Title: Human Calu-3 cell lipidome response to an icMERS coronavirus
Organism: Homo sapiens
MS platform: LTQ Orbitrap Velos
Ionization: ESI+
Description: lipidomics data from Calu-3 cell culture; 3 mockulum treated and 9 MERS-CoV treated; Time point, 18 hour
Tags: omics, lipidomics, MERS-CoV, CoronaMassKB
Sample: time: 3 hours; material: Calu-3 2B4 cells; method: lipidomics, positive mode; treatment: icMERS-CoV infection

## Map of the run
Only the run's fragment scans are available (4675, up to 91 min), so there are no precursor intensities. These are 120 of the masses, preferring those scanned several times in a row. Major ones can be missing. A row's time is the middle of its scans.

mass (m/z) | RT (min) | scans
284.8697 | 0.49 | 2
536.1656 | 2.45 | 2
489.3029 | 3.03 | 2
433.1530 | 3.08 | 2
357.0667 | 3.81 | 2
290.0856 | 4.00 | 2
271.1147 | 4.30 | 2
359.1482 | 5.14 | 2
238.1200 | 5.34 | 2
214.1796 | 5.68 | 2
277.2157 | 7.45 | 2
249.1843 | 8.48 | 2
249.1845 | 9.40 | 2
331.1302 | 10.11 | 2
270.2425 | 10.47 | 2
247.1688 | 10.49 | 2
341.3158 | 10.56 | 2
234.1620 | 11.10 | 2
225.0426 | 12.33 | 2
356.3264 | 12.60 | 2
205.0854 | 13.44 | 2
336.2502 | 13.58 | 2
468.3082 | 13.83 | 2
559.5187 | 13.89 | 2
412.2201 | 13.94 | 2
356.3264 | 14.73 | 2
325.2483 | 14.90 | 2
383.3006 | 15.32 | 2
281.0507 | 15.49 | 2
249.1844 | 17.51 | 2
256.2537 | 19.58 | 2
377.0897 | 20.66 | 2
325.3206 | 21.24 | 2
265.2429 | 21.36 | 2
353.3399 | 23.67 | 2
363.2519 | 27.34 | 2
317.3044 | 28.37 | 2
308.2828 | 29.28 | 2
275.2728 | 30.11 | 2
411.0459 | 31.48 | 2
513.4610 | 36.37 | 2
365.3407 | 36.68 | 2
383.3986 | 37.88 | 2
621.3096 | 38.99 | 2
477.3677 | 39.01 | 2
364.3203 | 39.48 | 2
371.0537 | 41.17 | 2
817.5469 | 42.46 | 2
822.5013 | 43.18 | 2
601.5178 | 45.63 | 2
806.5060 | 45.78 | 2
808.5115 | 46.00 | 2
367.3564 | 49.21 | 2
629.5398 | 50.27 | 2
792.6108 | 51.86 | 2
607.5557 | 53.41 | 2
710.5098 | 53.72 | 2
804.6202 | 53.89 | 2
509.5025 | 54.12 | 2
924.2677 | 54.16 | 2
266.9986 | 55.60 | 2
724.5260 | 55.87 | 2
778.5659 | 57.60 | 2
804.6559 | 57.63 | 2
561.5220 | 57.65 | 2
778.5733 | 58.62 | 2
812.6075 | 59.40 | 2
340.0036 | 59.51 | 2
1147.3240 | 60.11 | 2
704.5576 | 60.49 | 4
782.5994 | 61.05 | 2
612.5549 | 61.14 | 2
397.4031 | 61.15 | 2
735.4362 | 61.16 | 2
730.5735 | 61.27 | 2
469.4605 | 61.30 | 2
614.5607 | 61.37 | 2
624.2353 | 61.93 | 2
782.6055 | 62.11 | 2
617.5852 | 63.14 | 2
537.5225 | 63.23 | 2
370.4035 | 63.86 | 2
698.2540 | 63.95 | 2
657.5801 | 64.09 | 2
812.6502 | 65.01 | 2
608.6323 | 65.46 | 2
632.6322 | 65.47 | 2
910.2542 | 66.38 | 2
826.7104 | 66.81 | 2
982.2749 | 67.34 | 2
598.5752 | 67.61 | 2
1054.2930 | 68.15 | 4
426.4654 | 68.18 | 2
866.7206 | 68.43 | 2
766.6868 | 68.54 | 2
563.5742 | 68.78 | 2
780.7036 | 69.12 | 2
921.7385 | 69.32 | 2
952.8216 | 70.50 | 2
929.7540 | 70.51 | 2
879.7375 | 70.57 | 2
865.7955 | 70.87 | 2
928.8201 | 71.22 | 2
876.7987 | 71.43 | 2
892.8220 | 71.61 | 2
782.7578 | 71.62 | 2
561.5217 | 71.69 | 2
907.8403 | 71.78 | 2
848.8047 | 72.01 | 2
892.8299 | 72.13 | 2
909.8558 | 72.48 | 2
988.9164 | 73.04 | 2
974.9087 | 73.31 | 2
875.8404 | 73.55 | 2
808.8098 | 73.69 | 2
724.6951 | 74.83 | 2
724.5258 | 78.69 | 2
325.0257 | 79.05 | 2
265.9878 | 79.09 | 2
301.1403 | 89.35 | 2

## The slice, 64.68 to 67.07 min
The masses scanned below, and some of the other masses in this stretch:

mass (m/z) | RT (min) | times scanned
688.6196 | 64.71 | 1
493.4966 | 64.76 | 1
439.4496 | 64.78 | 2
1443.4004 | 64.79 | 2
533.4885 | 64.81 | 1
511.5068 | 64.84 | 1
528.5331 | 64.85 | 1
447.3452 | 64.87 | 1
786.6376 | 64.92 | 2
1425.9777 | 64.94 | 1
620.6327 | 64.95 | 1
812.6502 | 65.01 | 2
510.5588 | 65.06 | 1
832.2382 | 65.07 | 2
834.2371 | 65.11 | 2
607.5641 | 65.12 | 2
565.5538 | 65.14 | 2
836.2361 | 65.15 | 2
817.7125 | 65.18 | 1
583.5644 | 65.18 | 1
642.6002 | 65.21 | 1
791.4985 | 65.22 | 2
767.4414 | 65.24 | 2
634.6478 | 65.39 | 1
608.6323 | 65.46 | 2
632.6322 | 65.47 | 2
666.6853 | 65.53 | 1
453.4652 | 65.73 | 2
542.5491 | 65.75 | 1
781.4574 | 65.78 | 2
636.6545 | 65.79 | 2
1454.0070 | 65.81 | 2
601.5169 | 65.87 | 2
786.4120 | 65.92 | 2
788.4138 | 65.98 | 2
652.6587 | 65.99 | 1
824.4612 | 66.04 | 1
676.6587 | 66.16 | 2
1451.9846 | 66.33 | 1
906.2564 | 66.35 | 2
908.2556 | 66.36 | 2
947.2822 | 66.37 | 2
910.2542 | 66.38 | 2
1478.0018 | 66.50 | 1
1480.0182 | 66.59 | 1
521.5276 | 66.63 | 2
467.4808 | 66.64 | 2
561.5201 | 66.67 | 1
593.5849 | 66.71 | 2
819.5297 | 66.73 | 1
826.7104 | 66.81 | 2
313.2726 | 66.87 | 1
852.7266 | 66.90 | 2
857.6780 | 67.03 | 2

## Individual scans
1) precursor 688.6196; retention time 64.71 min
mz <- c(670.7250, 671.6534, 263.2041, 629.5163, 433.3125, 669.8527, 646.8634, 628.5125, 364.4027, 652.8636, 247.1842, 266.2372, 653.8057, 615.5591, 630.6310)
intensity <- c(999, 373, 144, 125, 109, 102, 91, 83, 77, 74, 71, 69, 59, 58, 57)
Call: Reads as inorganic or metal-containing ion. Confidence 0.65.

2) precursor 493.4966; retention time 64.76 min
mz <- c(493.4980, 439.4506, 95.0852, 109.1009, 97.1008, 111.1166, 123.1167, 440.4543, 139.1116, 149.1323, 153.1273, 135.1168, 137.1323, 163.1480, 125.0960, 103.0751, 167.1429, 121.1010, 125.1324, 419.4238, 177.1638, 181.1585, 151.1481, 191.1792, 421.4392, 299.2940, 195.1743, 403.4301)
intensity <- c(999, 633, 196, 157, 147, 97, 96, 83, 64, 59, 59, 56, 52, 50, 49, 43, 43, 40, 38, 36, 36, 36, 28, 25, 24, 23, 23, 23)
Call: Ion formula probably C33H65O2+. This scan alone may not settle the call. Confidence 0.70.
Peaks:
  m/z 493.4980 C33H65O2+ precursor
  m/z 439.4506 C29H59O2+ loss of C4H6
  m/z 419.4238 C29H55O+ loss of C4H10O
  m/z 181.1585 C12H21O+
  m/z 177.1638 C13H21+
  m/z 167.1429 C11H19O+
  m/z 163.1480 C12H19+
  m/z 153.1273 C10H17O+
  m/z 151.1481 C11H19+
  m/z 149.1323 C11H17+
  m/z 139.1116 C9H15O+
  m/z 137.1323 C10H17+
  m/z 135.1168 C10H15+
  m/z 125.1324 C9H17+
  m/z 125.0960 C8H13O+
  m/z 123.1167 C9H15+
  m/z 121.1010 C9H13+
  m/z 111.1166 C8H15+
  m/z 109.1009 C8H13+
  m/z 103.0751 C5H11O2+
  m/z 97.1008 C7H13+
  m/z 95.0852 C7H11+

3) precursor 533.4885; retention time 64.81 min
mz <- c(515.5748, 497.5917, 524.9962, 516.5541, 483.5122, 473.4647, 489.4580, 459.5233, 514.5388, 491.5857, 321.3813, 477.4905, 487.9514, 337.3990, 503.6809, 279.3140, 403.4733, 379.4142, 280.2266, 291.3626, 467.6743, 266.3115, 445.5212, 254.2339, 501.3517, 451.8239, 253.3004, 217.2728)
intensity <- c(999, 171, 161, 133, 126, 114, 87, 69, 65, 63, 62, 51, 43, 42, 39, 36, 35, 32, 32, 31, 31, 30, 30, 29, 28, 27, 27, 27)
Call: Ion formula probably C33H66NaO3+. Another ion of the same compound would help confirm this.

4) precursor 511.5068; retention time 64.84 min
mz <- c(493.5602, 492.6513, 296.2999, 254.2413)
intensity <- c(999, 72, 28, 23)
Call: Reads as inorganic or metal-containing ion. Confidence 0.65.

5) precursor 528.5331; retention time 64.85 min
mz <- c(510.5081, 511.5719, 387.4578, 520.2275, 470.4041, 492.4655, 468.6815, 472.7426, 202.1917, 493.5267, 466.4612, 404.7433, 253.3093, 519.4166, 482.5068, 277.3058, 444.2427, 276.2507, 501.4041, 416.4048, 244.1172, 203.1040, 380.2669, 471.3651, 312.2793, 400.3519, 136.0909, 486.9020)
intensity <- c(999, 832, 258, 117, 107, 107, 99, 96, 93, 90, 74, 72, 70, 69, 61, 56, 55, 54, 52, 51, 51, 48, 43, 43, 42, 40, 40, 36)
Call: Ion formula probably C33H70NO3+. This scan alone may not settle the call. Some main peaks are unassigned, so the spectrum may be mixed.

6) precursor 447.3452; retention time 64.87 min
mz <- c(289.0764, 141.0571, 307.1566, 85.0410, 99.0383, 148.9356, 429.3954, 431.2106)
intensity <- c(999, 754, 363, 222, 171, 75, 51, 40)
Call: Ion formula probably C28H47O4+. This scan alone may not settle the call. Some main peaks are unassigned, so the spectrum may be mixed.

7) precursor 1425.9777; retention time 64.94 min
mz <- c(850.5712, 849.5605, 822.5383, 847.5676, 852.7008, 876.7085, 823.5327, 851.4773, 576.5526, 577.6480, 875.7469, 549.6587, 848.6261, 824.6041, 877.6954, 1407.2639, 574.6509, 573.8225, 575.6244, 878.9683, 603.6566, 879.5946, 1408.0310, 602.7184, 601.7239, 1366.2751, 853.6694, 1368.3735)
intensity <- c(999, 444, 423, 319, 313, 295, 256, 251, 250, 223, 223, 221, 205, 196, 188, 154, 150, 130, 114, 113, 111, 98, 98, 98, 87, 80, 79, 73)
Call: Ion formula probably C79H143O17P2+. Another ion of the same compound would help confirm this. Some main peaks are unassigned, so the spectrum may be mixed.

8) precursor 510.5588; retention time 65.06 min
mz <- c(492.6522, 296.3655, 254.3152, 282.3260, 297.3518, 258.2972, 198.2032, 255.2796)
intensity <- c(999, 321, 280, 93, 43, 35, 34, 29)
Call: Ion formula probably C34H72NO+. This scan alone may not settle the call.

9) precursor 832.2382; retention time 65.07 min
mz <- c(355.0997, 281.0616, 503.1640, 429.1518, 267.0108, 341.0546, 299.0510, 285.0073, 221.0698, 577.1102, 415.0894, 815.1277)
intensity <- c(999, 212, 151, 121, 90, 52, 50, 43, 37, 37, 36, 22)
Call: Reads as siloxane background ion. This scan alone may not settle the call. Confidence 0.93.

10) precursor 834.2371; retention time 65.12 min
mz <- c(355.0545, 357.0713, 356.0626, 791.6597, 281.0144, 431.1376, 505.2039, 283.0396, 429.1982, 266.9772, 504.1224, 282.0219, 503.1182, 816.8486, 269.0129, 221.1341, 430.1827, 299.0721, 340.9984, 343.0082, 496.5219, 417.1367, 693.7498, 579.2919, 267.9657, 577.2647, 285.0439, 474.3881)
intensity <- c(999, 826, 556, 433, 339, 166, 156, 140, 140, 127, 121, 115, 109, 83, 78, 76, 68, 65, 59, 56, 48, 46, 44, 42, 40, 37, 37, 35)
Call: Reads as siloxane background ion. This scan alone may not settle the call. Confidence 0.93.

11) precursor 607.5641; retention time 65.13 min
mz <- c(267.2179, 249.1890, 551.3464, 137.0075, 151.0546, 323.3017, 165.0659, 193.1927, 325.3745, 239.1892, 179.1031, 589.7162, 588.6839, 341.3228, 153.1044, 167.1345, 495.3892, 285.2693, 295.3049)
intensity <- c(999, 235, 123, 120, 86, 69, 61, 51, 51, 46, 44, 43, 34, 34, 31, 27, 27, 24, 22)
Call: Ion formula C39H75O4+; adduct and structure open. This scan alone may not settle the call.

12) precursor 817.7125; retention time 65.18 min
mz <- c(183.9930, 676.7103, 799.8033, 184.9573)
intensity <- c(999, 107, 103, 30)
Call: Ion formula probably C47H98N2O6P+. This scan alone may not settle the call.

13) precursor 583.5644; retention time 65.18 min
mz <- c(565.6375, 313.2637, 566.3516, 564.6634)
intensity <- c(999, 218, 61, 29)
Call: Ion formula probably C37H75O4+. This scan alone may not settle the call. Some main peaks are unassigned, so the spectrum may be mixed.

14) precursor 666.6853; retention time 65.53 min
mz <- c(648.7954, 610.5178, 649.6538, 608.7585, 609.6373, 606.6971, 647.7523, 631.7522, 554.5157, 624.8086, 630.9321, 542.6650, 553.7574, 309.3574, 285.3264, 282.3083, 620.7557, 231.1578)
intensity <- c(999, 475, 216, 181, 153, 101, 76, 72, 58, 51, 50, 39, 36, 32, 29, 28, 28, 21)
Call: Reads as inorganic or metal-containing ion. Confidence 0.65.

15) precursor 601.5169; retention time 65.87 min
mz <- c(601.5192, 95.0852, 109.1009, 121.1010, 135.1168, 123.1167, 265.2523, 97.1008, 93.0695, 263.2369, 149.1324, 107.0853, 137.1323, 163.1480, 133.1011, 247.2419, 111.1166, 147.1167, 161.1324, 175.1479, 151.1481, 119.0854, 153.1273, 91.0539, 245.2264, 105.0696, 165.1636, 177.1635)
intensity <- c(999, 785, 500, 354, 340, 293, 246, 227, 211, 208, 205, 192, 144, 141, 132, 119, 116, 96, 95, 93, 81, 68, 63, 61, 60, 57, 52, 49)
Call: C39H69O4+; most likely C39H70O5 as [M+H-H2O]+. No structure assigned. Confidence 0.84.
Peaks:
  m/z 601.5192 C39H69O4+ precursor
  m/z 265.2523 C18H33O+
  m/z 263.2369 C18H31O+
  m/z 247.2419 C18H31+
  m/z 245.2264 C18H29+
  m/z 177.1635 C13H21+
  m/z 175.1479 C13H19+
  m/z 165.1636 C12H21+
  m/z 163.1480 C12H19+
  m/z 161.1324 C12H17+
  m/z 153.1273 C10H17O+
  m/z 151.1481 C11H19+
  m/z 149.1324 C11H17+
  m/z 147.1167 C11H15+
  m/z 137.1323 C10H17+
  m/z 135.1168 C10H15+
  m/z 133.1011 C10H13+
  m/z 123.1167 C9H15+
  m/z 121.1010 C9H13+
  m/z 119.0854 C9H11+
  m/z 111.1166 C8H15+
  m/z 109.1009 C8H13+
  m/z 107.0853 C8H11+
  m/z 105.0696 C8H9+
  m/z 97.1008 C7H13+
  m/z 95.0852 C7H11+
  m/z 93.0695 C7H9+
  m/z 91.0539 C7H7+

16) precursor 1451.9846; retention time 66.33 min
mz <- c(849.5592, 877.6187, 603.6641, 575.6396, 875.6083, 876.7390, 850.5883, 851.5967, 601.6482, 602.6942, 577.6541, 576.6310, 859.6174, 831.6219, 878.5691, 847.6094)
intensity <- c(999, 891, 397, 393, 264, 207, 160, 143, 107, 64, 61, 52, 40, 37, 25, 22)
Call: Ion formula probably C79H146NaO17P2+. This scan alone may not settle the call. Some main peaks are unassigned, so the spectrum may be mixed.

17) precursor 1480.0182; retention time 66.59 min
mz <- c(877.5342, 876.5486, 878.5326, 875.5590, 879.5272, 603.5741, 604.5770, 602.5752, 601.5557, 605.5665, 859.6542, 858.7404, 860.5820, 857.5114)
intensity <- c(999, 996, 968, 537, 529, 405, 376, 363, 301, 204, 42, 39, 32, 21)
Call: Ion formula probably C83H149O17P2+. Another ion of the same compound would help confirm this. Some main peaks are unassigned, so the spectrum may be mixed.

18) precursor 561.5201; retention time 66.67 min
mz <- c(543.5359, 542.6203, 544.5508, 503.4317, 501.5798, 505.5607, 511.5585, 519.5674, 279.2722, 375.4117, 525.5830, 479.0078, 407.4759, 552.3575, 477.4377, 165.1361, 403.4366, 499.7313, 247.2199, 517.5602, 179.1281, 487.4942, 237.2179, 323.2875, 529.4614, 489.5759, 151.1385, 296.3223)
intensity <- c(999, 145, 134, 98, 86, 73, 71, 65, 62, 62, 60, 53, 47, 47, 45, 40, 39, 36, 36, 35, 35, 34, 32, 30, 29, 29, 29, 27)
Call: Ion formula probably C35H70NaO3+. Another ion of the same compound would help confirm this.

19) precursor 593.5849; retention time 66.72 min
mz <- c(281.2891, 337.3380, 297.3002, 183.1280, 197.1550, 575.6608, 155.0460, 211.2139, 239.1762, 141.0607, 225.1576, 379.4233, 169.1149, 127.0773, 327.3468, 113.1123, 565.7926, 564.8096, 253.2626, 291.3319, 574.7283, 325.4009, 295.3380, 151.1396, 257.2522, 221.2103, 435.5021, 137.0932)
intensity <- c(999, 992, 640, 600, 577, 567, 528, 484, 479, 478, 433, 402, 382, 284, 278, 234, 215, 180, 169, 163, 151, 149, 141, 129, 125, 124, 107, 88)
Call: Ion formula probably C39H77O3+. This scan alone may not settle the call. Some main peaks are unassigned, so the spectrum may be mixed.

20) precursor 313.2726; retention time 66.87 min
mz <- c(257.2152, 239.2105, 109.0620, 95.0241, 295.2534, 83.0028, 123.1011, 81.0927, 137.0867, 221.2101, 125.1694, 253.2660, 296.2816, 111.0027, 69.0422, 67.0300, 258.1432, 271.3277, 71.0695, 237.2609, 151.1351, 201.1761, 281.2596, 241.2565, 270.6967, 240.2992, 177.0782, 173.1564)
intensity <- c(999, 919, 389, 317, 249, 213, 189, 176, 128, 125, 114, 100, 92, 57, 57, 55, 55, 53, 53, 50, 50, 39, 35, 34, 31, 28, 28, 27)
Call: Ion formula probably C19H37O3+. This scan alone may not settle the call. Some main peaks are unassigned, so the spectrum may be mixed.

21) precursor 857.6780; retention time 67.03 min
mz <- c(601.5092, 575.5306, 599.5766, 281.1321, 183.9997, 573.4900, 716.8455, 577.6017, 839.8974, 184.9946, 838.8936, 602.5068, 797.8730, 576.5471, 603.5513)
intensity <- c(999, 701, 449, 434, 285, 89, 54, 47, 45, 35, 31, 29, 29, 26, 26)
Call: Ion formula C51H94NaO8+; adduct and structure open. This scan alone may not settle the call.

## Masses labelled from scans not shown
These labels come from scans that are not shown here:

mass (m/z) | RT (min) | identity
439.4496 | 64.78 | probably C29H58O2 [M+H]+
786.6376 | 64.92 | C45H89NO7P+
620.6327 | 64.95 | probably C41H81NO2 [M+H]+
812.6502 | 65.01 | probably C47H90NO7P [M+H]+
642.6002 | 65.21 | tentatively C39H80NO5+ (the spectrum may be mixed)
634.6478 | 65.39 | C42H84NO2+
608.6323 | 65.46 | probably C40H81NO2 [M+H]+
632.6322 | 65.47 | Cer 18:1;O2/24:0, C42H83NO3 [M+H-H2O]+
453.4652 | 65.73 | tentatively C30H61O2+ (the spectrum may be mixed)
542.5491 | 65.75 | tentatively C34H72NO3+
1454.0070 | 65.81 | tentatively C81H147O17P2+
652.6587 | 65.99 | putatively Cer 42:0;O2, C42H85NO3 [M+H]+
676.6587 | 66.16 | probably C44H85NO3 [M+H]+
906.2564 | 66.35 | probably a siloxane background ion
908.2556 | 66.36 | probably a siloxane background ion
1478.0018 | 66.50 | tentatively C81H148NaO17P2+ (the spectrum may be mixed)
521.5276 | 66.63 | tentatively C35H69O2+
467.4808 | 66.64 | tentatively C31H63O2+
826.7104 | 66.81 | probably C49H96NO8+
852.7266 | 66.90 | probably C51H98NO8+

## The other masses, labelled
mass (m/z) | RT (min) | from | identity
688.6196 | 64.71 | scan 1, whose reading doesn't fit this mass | unknown
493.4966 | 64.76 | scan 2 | tentatively C33H65O2+
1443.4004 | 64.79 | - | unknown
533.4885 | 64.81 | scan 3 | tentatively C33H66NaO3+
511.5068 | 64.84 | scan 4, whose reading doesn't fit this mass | unknown
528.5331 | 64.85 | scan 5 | tentatively C33H70NO3+ (the spectrum may be mixed)
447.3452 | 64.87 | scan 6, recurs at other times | tentatively C28H47O4+ (the spectrum may be mixed) (perhaps background, or a peak's tail)
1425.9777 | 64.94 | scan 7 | tentatively C79H143O17P2+ (the spectrum may be mixed)
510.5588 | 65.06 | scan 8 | tentatively C34H72NO+
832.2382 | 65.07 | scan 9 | probably a siloxane background ion
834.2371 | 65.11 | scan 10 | probably a siloxane background ion
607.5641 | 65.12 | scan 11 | probably C39H75O4+
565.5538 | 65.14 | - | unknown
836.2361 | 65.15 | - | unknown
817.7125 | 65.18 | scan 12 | tentatively C47H98N2O6P+
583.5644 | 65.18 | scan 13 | tentatively C37H75O4+ (the spectrum may be mixed)
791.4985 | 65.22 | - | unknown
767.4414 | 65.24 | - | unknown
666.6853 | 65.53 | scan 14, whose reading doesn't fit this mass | unknown
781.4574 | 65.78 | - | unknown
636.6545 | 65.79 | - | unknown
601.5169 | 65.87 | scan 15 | probably C39H70O5 [M+H-H2O]+
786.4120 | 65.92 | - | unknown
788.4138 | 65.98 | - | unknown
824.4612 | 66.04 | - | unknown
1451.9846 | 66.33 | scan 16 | tentatively C79H146NaO17P2+ (the spectrum may be mixed)
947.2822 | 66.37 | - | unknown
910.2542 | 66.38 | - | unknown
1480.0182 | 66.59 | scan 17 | tentatively C83H149O17P2+ (the spectrum may be mixed)
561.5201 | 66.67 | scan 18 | tentatively C35H70NaO3+
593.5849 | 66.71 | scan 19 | tentatively C39H77O3+ (the spectrum may be mixed)
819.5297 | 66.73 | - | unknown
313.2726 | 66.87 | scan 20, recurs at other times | tentatively C19H37O3+ (the spectrum may be mixed) (perhaps background, or a peak's tail)
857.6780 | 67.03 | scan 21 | probably C51H94NaO8+